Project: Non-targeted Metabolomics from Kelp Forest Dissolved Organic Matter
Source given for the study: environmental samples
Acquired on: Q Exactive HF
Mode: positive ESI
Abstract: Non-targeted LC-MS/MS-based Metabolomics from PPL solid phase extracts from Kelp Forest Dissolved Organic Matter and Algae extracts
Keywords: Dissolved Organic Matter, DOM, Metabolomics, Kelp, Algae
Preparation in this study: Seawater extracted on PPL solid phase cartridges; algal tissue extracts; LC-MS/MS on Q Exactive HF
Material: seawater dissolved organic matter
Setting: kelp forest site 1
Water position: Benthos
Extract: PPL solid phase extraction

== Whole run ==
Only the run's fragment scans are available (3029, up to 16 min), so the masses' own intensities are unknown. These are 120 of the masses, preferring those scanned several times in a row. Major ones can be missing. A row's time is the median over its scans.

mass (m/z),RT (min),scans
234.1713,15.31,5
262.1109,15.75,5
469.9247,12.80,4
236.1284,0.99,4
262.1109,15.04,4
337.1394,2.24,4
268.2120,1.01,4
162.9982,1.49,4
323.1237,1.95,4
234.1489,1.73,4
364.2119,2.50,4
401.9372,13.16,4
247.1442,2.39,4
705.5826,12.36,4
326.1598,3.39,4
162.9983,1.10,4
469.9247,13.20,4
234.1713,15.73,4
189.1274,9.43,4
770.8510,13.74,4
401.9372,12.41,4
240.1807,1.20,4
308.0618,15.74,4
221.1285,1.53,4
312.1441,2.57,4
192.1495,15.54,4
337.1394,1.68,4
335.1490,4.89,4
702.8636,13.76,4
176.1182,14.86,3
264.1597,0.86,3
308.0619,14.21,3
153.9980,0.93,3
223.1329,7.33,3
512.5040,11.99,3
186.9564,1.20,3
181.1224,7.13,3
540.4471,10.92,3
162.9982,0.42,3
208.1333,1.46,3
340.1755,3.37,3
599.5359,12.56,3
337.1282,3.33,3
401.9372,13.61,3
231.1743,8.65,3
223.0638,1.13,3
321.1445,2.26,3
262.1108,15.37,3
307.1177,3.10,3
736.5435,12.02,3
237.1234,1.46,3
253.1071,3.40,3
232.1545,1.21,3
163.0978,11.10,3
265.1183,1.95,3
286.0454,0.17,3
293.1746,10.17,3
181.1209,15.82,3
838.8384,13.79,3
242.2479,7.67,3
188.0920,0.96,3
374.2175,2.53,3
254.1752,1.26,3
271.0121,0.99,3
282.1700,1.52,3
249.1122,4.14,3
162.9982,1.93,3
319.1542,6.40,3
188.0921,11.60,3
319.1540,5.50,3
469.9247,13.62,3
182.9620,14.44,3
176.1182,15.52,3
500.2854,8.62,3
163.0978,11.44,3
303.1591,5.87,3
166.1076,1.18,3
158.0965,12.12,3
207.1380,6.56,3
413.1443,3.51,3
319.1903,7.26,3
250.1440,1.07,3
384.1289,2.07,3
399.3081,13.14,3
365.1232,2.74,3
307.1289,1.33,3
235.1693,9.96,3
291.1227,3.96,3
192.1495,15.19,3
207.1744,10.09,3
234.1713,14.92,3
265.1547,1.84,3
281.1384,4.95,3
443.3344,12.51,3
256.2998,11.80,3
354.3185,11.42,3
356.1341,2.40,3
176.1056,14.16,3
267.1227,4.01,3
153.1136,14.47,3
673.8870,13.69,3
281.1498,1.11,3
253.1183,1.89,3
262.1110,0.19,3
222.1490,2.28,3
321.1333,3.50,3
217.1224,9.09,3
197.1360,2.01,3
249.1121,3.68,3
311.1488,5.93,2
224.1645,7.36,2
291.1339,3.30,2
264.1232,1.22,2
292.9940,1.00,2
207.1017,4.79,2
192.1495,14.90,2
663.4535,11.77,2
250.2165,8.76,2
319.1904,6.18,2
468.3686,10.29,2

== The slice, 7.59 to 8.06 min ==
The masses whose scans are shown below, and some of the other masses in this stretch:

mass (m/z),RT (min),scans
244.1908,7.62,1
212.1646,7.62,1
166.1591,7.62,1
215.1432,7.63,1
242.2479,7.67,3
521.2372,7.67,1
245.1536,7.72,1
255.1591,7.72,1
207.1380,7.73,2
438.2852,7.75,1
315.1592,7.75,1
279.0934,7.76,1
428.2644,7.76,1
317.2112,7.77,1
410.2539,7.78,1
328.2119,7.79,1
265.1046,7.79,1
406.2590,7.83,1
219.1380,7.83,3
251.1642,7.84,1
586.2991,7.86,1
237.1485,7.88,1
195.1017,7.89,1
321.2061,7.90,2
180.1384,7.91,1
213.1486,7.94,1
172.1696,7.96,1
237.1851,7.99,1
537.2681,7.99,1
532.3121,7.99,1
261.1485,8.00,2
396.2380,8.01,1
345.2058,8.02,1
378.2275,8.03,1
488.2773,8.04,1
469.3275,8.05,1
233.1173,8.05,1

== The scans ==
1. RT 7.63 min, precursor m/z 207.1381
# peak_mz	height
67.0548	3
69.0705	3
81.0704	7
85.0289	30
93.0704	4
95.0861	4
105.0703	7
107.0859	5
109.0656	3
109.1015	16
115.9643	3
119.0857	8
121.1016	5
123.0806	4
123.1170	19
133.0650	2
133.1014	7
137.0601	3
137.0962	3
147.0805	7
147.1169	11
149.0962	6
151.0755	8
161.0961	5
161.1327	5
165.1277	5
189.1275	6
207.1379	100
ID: The ion is C13H19O2+. Estimated probability 0.99.
Peaks:
67.0548 = C5H7+
69.0705 = C5H9+
81.0704 = C6H9+
85.0289 = C4H5O2+
93.0704 = C7H9+
95.0861 = C7H11+
105.0703 = C8H9+
107.0859 = C8H11+
109.0656 = C7H9O+ (C6H10O lost)
109.1015 = C8H13+ (C5H6O2 lost)
119.0857 = C9H11+ (C4H8O2 lost)
121.1016 = C9H13+ (C4H6O2 lost)
123.0806 = C8H11O+ (C5H8O lost)
123.1170 = C9H15+ (C4H4O2 lost)
133.0650 = C9H9O+ (C4H10O lost)
133.1014 = C10H13+ (C3H6O2 lost)
137.0601 = C8H9O2+ (C5H10 lost)
137.0962 = C9H13O+ (C4H6O lost)
147.0805 = C10H11O+ (C3H8O lost)
147.1169 = C11H15+ (C2H4O2 lost)
149.0962 = C10H13O+ (C3H6O lost)
151.0755 = C9H11O2+ (C4H8 lost)
161.0961 = C11H13O+ (C2H6O lost)
161.1327 = C12H17+ (CH2O2 lost)
165.1277 = C11H17O+ (C2H2O lost)
189.1275 = C13H17O+ (H2O lost)
207.1379 = precursor

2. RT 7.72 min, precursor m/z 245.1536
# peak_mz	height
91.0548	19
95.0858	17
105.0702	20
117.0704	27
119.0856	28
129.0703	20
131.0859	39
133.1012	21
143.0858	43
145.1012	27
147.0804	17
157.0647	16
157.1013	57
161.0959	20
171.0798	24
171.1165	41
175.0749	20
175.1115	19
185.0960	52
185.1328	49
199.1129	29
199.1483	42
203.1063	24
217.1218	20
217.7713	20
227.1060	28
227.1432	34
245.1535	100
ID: The ion is C16H21O2+. Estimated probability 1.00.
Peaks:
91.0548 = C7H7+
95.0858 = C7H11+
105.0702 = C8H9+
117.0704 = C9H9+
119.0856 = C9H11+
129.0703 = C10H9+
131.0859 = C10H11+
133.1012 = C10H13+
143.0858 = C11H11+
145.1012 = C11H13+
147.0804 = C10H11O+ (C6H10O lost)
157.0647 = C11H9O+ (C5H12O lost)
157.1013 = C12H13+ (C4H8O2 lost)
161.0959 = C11H13O+ (C5H8O lost)
171.1165 = C13H15+ (C3H6O2 lost)
175.0749 = C11H11O2+ (C5H10 lost)
175.1115 = C12H15O+ (C4H6O lost)
185.0960 = C13H13O+ (C3H8O lost)
185.1328 = C14H17+ (C2H4O2 lost)
199.1129 = C14H15O+ (C2H6O lost)
199.1483 = C15H19+ (CH2O2 lost)
203.1063 = C13H15O2+ (C3H6 lost)
217.1218 = C14H17O2+ (C2H4 lost)
227.1432 = C16H19O+ (H2O lost)
245.1535 = precursor

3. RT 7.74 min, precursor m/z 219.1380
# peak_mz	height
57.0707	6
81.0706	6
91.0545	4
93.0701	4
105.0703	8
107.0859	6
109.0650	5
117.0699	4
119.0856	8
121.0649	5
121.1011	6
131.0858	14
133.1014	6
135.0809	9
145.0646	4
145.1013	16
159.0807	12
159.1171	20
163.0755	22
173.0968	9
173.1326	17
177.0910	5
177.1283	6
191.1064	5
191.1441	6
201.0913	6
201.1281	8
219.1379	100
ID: The ion is C14H19O2+. Estimated probability 1.00.
Peaks:
57.0707 = C4H9+
81.0706 = C6H9+
91.0545 = C7H7+
93.0701 = C7H9+
105.0703 = C8H9+
107.0859 = C8H11+
109.0650 = C7H9O+
117.0699 = C9H9+
119.0856 = C9H11+
121.0649 = C8H9O+ (C6H10O lost)
121.1011 = C9H13+ (C5H6O2 lost)
131.0858 = C10H11+ (C4H8O2 lost)
133.1014 = C10H13+ (C4H6O2 lost)
135.0809 = C9H11O+ (C5H8O lost)
145.0646 = C10H9O+ (C4H10O lost)
145.1013 = C11H13+ (C3H6O2 lost)
159.0807 = C11H11O+ (C3H8O lost)
159.1171 = C12H15+ (C2H4O2 lost)
163.0755 = C10H11O2+ (C4H8 lost)
173.0968 = C12H13O+ (C2H6O lost)
173.1326 = C13H17+ (CH2O2 lost)
177.0910 = C11H13O2+ (C3H6 lost)
177.1283 = C12H17O+ (C2H2O lost)
191.1064 = C12H15O2+ (C2H4 lost)
191.1441 = C13H19O+ (CO lost)
201.1281 = C14H17O+ (H2O lost)
219.1379 = precursor

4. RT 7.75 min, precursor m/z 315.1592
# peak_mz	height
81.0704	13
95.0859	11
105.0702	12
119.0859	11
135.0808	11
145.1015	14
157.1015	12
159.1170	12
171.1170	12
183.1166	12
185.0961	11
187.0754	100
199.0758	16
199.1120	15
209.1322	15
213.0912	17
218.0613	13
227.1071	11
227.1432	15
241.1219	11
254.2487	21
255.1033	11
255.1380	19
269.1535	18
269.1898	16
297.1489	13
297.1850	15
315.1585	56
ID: The ion is C19H23O4+. Estimated probability 1.00.
Peaks:
81.0704 = C6H9+
95.0859 = C7H11+
105.0702 = C8H9+
119.0859 = C9H11+
135.0808 = C9H11O+
145.1015 = C11H13+
157.1015 = C12H13+
159.1170 = C12H15+
171.1170 = C13H15+
183.1166 = C14H15+
185.0961 = C13H13O+
187.0754 = C12H11O2+
199.0758 = C13H11O2+
199.1120 = C14H15O+
209.1322 = C16H17+
213.0912 = C14H13O2+
227.1071 = C15H15O2+ (C4H8O2 lost)
227.1432 = C16H19O+ (C3H4O3 lost)
241.1219 = C16H17O2+ (C3H6O2 lost)
255.1380 = C17H19O2+ (C2H4O2 lost)
269.1535 = C18H21O2+ (CH2O2 lost)
297.1489 = C19H21O3+ (H2O lost)
315.1585 = precursor

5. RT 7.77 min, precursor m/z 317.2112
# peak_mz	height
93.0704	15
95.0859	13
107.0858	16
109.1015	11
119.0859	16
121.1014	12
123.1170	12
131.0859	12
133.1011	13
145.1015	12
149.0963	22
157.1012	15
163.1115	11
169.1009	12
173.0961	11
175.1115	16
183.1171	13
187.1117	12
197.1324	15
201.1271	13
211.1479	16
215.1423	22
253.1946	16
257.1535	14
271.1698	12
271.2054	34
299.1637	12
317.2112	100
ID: The ion is C20H29O3+. Estimated probability 1.00.
Peaks:
93.0704 = C7H9+
95.0859 = C7H11+
107.0858 = C8H11+
109.1015 = C8H13+
119.0859 = C9H11+
121.1014 = C9H13+
123.1170 = C9H15+
131.0859 = C10H11+
133.1011 = C10H13+
145.1015 = C11H13+
149.0963 = C10H13O+
157.1012 = C12H13+
163.1115 = C11H15O+
169.1009 = C13H13+
173.0961 = C12H13O+
175.1115 = C12H15O+
183.1171 = C14H15+
187.1117 = C13H15O+
197.1324 = C15H17+
201.1271 = C14H17O+
211.1479 = C16H19+
257.1535 = C17H21O2+ (C3H8O lost)
271.1698 = C18H23O2+ (C2H6O lost)
271.2054 = C19H27O+ (CH2O2 lost)
317.2112 = precursor
Possible structures (probability):
0.06 CC(C)C1(O)C=C2C(=O)CC3C(C)(C(=O)O)CCCC3(C)C2CC1 as [M+H-H2O]+
0.04 7-oxo-13-epi-pimara-8,15-dien-18-oic acid, C=CC1(C)CCC2=C(C1)C(=O)CC1C(C)(C(=O)O)CCCC21C as [M+H]+
0.03 CC(C)C1=CC2=CCC3C(C)(C(=O)O)CCCC3(C)C2CC1=O as [M+H]+
0.03 CC(C)c1ccc2c(c1)C(O)CC1C(C)(C(=O)O)CCCC21C as [M+H]+
0.84 not listed

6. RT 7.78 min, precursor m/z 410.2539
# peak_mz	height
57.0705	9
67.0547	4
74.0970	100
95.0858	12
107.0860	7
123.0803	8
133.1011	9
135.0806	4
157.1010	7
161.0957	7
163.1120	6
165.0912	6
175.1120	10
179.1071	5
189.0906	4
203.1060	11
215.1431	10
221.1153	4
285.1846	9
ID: The ion is C22H36NO6+. Estimated probability 0.99.
Peaks:
57.0705 = C4H9+
67.0547 = C5H7+
74.0970 = C4H12N+
95.0858 = C7H11+
107.0860 = C8H11+
123.0803 = C8H11O+
133.1011 = C10H13+
135.0806 = C9H11O+
157.1010 = C12H13+
161.0957 = C11H13O+
163.1120 = C11H15O+
165.0912 = C10H13O2+
175.1120 = C12H15O+
179.1071 = C11H15O2+
189.0906 = C12H13O2+
215.1431 = C15H19O+

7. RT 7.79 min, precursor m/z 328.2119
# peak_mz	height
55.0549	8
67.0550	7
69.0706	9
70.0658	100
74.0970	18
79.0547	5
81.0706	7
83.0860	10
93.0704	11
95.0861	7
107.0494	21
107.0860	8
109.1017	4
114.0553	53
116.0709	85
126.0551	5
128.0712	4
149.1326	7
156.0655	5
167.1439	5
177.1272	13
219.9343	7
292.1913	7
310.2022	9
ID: The ion is C17H30NO5+. Estimated probability 1.00. Class: Carboxylic acids and derivatives.
Peaks:
55.0549 = C4H7+
67.0550 = C5H7+
69.0706 = C5H9+
70.0658 = C4H8N+
74.0970 = C4H12N+
79.0547 = C6H7+
81.0706 = C6H9+
83.0860 = C6H11+
93.0704 = C7H9+
95.0861 = C7H11+
107.0494 = C7H7O+
107.0860 = C8H11+
109.1017 = C8H13+
114.0553 = C5H8NO2+
116.0709 = C5H10NO2+
126.0551 = C6H8NO2+
128.0712 = C6H10NO2+
149.1326 = C11H17+
156.0655 = C7H10NO3+
167.1439 = C11H19O+
177.1272 = C12H17O+
292.1913 = C17H26NO3+ (2 H2O lost)
310.2022 = C17H28NO4+ (H2O lost)

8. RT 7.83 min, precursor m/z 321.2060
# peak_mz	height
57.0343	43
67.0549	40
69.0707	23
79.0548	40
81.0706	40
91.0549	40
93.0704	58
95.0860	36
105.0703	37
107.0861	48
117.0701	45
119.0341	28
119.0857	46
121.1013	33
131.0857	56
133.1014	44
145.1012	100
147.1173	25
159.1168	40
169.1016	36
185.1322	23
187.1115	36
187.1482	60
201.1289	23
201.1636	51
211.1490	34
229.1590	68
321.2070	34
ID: The ion is C19H29O4+. Estimated probability 1.00.
Peaks:
57.0343 = C3H5O+
67.0549 = C5H7+
69.0707 = C5H9+
79.0548 = C6H7+
81.0706 = C6H9+
91.0549 = C7H7+
93.0704 = C7H9+
95.0860 = C7H11+
105.0703 = C8H9+
107.0861 = C8H11+
117.0701 = C9H9+
119.0341 = C4H7O4+
119.0857 = C9H11+
121.1013 = C9H13+
131.0857 = C10H11+
133.1014 = C10H13+
145.1012 = C11H13+
147.1173 = C11H15+
159.1168 = C12H15+
169.1016 = C13H13+
185.1322 = C14H17+
187.1115 = C13H15O+
187.1482 = C14H19+
201.1289 = C14H17O+
201.1636 = C15H21+
211.1490 = C16H19+
229.1590 = C16H21O+ (C3H8O3 lost)
321.2070 = precursor

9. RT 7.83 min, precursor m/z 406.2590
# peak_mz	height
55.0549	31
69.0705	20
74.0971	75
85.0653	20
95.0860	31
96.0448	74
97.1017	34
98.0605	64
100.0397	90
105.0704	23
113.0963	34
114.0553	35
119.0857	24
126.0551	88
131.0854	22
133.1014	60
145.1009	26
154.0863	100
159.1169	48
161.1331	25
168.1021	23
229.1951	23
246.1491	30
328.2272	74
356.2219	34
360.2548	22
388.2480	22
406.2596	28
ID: The ion is C23H36NO5+. Estimated probability 0.98.
Peaks:
55.0549 = C4H7+
69.0705 = C5H9+
74.0971 = C4H12N+
85.0653 = C5H9O+
95.0860 = C7H11+
96.0448 = C5H6NO+
97.1017 = C7H13+
98.0605 = C5H8NO+
100.0397 = C4H6NO2+
105.0704 = C8H9+
113.0963 = C7H13O+
114.0553 = C5H8NO2+
119.0857 = C9H11+
126.0551 = C6H8NO2+
131.0854 = C10H11+
133.1014 = C10H13+
145.1009 = C11H13+
154.0863 = C8H12NO2+
159.1169 = C12H15+
161.1331 = C12H17+
168.1021 = C9H14NO2+
229.1951 = C17H25+
246.1491 = C15H20NO2+
328.2272 = C21H30NO2+ (C2H6O3 lost)
356.2219 = C22H30NO3+
360.2548 = C22H34NO3+ (CH2O2 lost)
388.2480 = C23H34NO4+ (H2O lost)
406.2596 = precursor

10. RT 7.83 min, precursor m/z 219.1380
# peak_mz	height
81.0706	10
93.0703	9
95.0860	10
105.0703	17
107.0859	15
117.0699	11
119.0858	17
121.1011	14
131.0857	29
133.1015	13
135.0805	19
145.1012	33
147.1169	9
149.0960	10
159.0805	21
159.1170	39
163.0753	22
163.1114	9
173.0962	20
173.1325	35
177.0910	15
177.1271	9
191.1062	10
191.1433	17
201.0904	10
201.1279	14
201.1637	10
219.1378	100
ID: The ion is C14H19O2+. Estimated probability 1.00.
Peaks:
81.0706 = C6H9+
93.0703 = C7H9+
95.0860 = C7H11+
105.0703 = C8H9+
107.0859 = C8H11+
117.0699 = C9H9+
119.0858 = C9H11+
121.1011 = C9H13+ (C5H6O2 lost)
131.0857 = C10H11+ (C4H8O2 lost)
133.1015 = C10H13+ (C4H6O2 lost)
135.0805 = C9H11O+ (C5H8O lost)
145.1012 = C11H13+ (C3H6O2 lost)
147.1169 = C11H15+ (C3H4O2 lost)
149.0960 = C10H13O+ (C4H6O lost)
159.0805 = C11H11O+ (C3H8O lost)
159.1170 = C12H15+ (C2H4O2 lost)
163.0753 = C10H11O2+ (C4H8 lost)
163.1114 = C11H15O+ (C3H4O lost)
173.0962 = C12H13O+ (C2H6O lost)
173.1325 = C13H17+ (CH2O2 lost)
177.0910 = C11H13O2+ (C3H6 lost)
177.1271 = C12H17O+ (C2H2O lost)
191.1062 = C12H15O2+ (C2H4 lost)
191.1433 = C13H19O+ (CO lost)
201.1279 = C14H17O+ (H2O lost)
219.1378 = precursor

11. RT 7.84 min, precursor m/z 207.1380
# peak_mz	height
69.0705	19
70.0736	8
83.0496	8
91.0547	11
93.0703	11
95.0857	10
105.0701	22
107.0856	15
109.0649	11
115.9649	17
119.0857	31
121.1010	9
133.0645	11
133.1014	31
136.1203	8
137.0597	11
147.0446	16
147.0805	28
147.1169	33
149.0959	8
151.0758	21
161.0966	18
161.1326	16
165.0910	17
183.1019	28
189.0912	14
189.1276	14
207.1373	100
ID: The ion is C13H19O2+. Estimated probability 0.99.
Peaks:
69.0705 = C5H9+
83.0496 = C5H7O+
91.0547 = C7H7+
93.0703 = C7H9+
95.0857 = C7H11+
105.0701 = C8H9+
107.0856 = C8H11+
109.0649 = C7H9O+ (C6H10O lost)
119.0857 = C9H11+ (C4H8O2 lost)
121.1010 = C9H13+ (C4H6O2 lost)
133.0645 = C9H9O+ (C4H10O lost)
133.1014 = C10H13+ (C3H6O2 lost)
137.0597 = C8H9O2+ (C5H10 lost)
147.0805 = C10H11O+ (C3H8O lost)
147.1169 = C11H15+ (C2H4O2 lost)
149.0959 = C10H13O+ (C3H6O lost)
151.0758 = C9H11O2+ (C4H8 lost)
161.0966 = C11H13O+ (C2H6O lost)
161.1326 = C12H17+ (CH2O2 lost)
165.0910 = C10H13O2+ (C3H6 lost)
189.1276 = C13H17O+ (H2O lost)
207.1373 = precursor

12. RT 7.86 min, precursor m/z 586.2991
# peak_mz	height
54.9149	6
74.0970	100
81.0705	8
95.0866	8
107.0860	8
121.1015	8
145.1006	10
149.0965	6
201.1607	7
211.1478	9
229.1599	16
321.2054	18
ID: Low-mass fragments fit 149.0965 C10H13O+, 121.1015 C9H13+, 107.0860 C8H11+, 81.0705 C6H9+, 74.0970 C4H12N+.

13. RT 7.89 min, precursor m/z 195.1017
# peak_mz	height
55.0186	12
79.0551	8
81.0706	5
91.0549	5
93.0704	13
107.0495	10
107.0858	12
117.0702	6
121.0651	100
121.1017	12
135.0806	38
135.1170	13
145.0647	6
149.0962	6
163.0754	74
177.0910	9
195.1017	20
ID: The ion is C11H15O3+. Estimated probability 1.00.
Peaks:
55.0186 = C3H3O+
79.0551 = C6H7+
81.0706 = C6H9+
91.0549 = C7H7+
93.0704 = C7H9+
107.0495 = C7H7O+ (C4H8O2 lost)
107.0858 = C8H11+ (C3H4O3 lost)
117.0702 = C9H9+ (C2H6O3 lost)
121.0651 = C8H9O+ (C3H6O2 lost)
121.1017 = C9H13+ (C2H2O3 lost)
135.0806 = C9H11O+ (C2H4O2 lost)
145.0647 = C10H9O+
149.0962 = C10H13O+ (CH2O2 lost)
163.0754 = C10H11O2+ (CH4O lost)
177.0910 = C11H13O2+ (H2O lost)
195.1017 = precursor

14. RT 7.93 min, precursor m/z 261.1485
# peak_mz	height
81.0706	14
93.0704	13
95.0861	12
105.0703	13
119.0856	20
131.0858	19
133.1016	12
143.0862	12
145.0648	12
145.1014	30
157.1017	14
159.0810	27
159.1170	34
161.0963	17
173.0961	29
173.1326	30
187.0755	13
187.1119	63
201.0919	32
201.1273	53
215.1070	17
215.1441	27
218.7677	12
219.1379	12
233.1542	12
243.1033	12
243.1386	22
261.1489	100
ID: The ion is C16H21O3+. Estimated probability 1.00.
Peaks:
81.0706 = C6H9+
93.0704 = C7H9+
95.0861 = C7H11+
105.0703 = C8H9+
119.0856 = C9H11+
131.0858 = C10H11+
133.1016 = C10H13+
143.0862 = C11H11+
145.0648 = C10H9O+
145.1014 = C11H13+
157.1017 = C12H13+
159.0810 = C11H11O+
159.1170 = C12H15+
161.0963 = C11H13O+
173.0961 = C12H13O+ (C4H8O2 lost)
173.1326 = C13H17+ (C3H4O3 lost)
187.0755 = C12H11O2+ (C4H10O lost)
187.1119 = C13H15O+ (C3H6O2 lost)
201.0919 = C13H13O2+ (C3H8O lost)
201.1273 = C14H17O+ (C2H4O2 lost)
215.1070 = C14H15O2+ (C2H6O lost)
215.1441 = C15H19O+ (CH2O2 lost)
219.1379 = C14H19O2+ (C2H2O lost)
233.1542 = C15H21O2+ (CO lost)
243.1386 = C16H19O2+ (H2O lost)
261.1489 = precursor

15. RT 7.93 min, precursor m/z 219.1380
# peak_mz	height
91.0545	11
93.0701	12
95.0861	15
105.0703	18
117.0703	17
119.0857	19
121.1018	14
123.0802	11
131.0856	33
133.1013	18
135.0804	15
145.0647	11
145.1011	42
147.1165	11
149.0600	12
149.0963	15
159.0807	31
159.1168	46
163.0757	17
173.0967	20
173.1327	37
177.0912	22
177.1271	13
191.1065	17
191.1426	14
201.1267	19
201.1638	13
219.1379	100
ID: The ion is C14H19O2+. Estimated probability 1.00.
Peaks:
91.0545 = C7H7+
93.0701 = C7H9+
95.0861 = C7H11+
105.0703 = C8H9+
117.0703 = C9H9+
119.0857 = C9H11+
121.1018 = C9H13+ (C5H6O2 lost)
123.0802 = C8H11O+ (C6H8O lost)
131.0856 = C10H11+ (C4H8O2 lost)
133.1013 = C10H13+ (C4H6O2 lost)
135.0804 = C9H11O+ (C5H8O lost)
145.0647 = C10H9O+ (C4H10O lost)
145.1011 = C11H13+ (C3H6O2 lost)
147.1165 = C11H15+ (C3H4O2 lost)
149.0600 = C9H9O2+ (C5H10 lost)
149.0963 = C10H13O+ (C4H6O lost)
159.0807 = C11H11O+ (C3H8O lost)
159.1168 = C12H15+ (C2H4O2 lost)
163.0757 = C10H11O2+ (C4H8 lost)
173.0967 = C12H13O+ (C2H6O lost)
173.1327 = C13H17+ (CH2O2 lost)
177.0912 = C11H13O2+ (C3H6 lost)
177.1271 = C12H17O+ (C2H2O lost)
191.1065 = C12H15O2+ (C2H4 lost)
191.1426 = C13H19O+ (CO lost)
219.1379 = precursor

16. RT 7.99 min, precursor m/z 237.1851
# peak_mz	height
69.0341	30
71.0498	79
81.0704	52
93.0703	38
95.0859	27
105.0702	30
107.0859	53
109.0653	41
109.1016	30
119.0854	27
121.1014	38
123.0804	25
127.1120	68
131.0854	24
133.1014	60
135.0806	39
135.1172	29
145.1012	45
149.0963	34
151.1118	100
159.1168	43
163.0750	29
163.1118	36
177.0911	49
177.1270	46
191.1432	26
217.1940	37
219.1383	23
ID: The ion is C15H25O2+. Estimated probability 1.00.
Peaks:
69.0341 = C4H5O+
71.0498 = C4H7O+
81.0704 = C6H9+
93.0703 = C7H9+
95.0859 = C7H11+
105.0702 = C8H9+
107.0859 = C8H11+
109.0653 = C7H9O+
109.1016 = C8H13+
119.0854 = C9H11+
121.1014 = C9H13+
123.0804 = C8H11O+
127.1120 = C8H15O+
133.1014 = C10H13+
135.0806 = C9H11O+
135.1172 = C10H15+
149.0963 = C10H13O+ (C5H12O lost)
151.1118 = C10H15O+ (C5H10O lost)
159.1168 = C12H15+
163.1118 = C11H15O+ (C4H10O lost)
177.1270 = C12H17O+ (C3H8O lost)
191.1432 = C13H19O+ (C2H6O lost)

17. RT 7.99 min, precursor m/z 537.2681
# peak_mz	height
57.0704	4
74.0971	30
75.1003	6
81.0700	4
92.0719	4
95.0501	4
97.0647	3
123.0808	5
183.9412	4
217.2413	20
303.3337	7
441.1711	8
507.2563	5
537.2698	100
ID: Low-mass fragments fit 123.0808 C8H11O+, 97.0647 C6H9O+, 81.0700 C6H9+, 57.0704 C4H9+.

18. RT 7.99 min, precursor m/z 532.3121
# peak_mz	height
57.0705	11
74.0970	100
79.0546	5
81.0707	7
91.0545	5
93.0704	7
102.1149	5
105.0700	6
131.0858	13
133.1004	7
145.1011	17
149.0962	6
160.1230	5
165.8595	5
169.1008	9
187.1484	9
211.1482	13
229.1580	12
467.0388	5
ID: Low-mass fragments fit 149.0962 C10H13O+, 145.1011 C11H13+, 131.0858 C10H11+, 105.0700 C8H9+, 93.0704 C7H9+, 91.0545 C7H7+, 79.0546 C6H7+, 74.0970 C4H12N+. Tentative formulas, best first: C26H46NO10+ 0.50.

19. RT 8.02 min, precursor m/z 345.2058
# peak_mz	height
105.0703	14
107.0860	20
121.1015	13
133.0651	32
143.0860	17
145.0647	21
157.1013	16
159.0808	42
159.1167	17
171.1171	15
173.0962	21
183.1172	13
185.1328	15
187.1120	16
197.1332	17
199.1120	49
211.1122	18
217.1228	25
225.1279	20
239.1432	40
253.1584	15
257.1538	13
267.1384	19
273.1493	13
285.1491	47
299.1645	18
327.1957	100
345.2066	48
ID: Ion C21H29O4+, likely [M+H]+ of C21H28O4; structure open. Estimated probability 0.70.
Peaks:
105.0703 = C8H9+
107.0860 = C8H11+
121.1015 = C9H13+
133.0651 = C9H9O+
143.0860 = C11H11+
145.0647 = C10H9O+
157.1013 = C12H13+
159.0808 = C11H11O+
159.1167 = C12H15+
171.1171 = C13H15+
173.0962 = C12H13O+
183.1172 = C14H15+
185.1328 = C14H17+
187.1120 = C13H15O+
197.1332 = C15H17+
199.1120 = C14H15O+
211.1122 = C15H15O+
217.1228 = C14H17O2+
225.1279 = C16H17O+
239.1432 = C17H19O+
253.1584 = C18H21O+ (C3H8O3 lost)
257.1538 = C17H21O2+ (C4H8O2 lost)
267.1384 = C18H19O2+
273.1493 = C17H21O3+ (C4H8O lost)
285.1491 = C18H21O3+ (C3H8O lost)
299.1645 = C19H23O3+ (C2H6O lost)
327.1957 = C21H27O3+ (H2O lost)
345.2066 = precursor
Possible structures for C21H28O4 [M+H]+ (probability):
0.08 Methyl 15-hydroxy-7-oxodehydroabietate, COC(=O)C1(C)CCCC2(C)c3ccc(C(C)(C)O)cc3C(=O)CC12
0.07 CC(C)c1cc2c(cc1C(=O)O)C1(C)CCCC(C)(C(=O)O)C1CC2
0.04 CC12CCC3c4ccc(O)cc4CCC3C1C(CCC(=O)O)CC2O
0.03 CCC(C)(O)c1ccc2c(c1)C(=O)CC1C(C)(C(=O)O)CCCC21C (in silico)
0.78 not listed

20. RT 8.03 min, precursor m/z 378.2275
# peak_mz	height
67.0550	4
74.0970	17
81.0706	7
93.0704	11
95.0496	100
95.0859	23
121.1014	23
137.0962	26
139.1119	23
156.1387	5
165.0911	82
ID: The ion is C21H32NO5+. Estimated probability 1.00.
Peaks:
67.0550 = C5H7+
74.0970 = C4H12N+
81.0706 = C6H9+
93.0704 = C7H9+
95.0496 = C6H7O+
95.0859 = C7H11+
121.1014 = C9H13+
137.0962 = C9H13O+
139.1119 = C9H15O+
156.1387 = C9H18NO+
165.0911 = C10H13O2+

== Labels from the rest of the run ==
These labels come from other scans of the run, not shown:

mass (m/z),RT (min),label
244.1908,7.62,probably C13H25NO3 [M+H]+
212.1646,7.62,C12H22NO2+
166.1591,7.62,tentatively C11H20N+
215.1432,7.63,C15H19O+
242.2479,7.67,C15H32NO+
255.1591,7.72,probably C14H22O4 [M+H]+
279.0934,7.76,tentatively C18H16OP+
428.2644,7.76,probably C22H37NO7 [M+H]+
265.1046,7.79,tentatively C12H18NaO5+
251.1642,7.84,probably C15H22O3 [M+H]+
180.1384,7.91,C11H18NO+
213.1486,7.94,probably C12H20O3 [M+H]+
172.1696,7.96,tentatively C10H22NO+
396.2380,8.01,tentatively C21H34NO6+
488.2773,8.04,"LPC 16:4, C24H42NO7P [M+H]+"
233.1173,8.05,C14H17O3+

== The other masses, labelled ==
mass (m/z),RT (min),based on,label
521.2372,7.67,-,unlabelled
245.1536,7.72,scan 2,C16H21O2+
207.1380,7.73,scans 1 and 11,C13H19O2+
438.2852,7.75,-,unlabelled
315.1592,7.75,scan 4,C19H23O4+
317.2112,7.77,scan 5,C20H29O3+
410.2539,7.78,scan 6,C22H36NO6+
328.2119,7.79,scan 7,C17H30NO5+
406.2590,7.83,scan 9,C23H36NO5+
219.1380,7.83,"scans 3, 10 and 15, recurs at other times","C14H19O2+ (perhaps background, or a peak's tail)"
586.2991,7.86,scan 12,unlabelled
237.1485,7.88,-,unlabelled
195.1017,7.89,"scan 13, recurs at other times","C11H15O3+ (perhaps background, or a peak's tail)"
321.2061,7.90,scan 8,C19H29O4+
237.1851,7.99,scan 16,C15H25O2+
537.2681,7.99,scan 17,unlabelled
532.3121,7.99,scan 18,unlabelled
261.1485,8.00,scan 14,C16H21O3+
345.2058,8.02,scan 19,probably C21H28O4 [M+H]+
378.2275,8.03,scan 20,C21H32NO5+
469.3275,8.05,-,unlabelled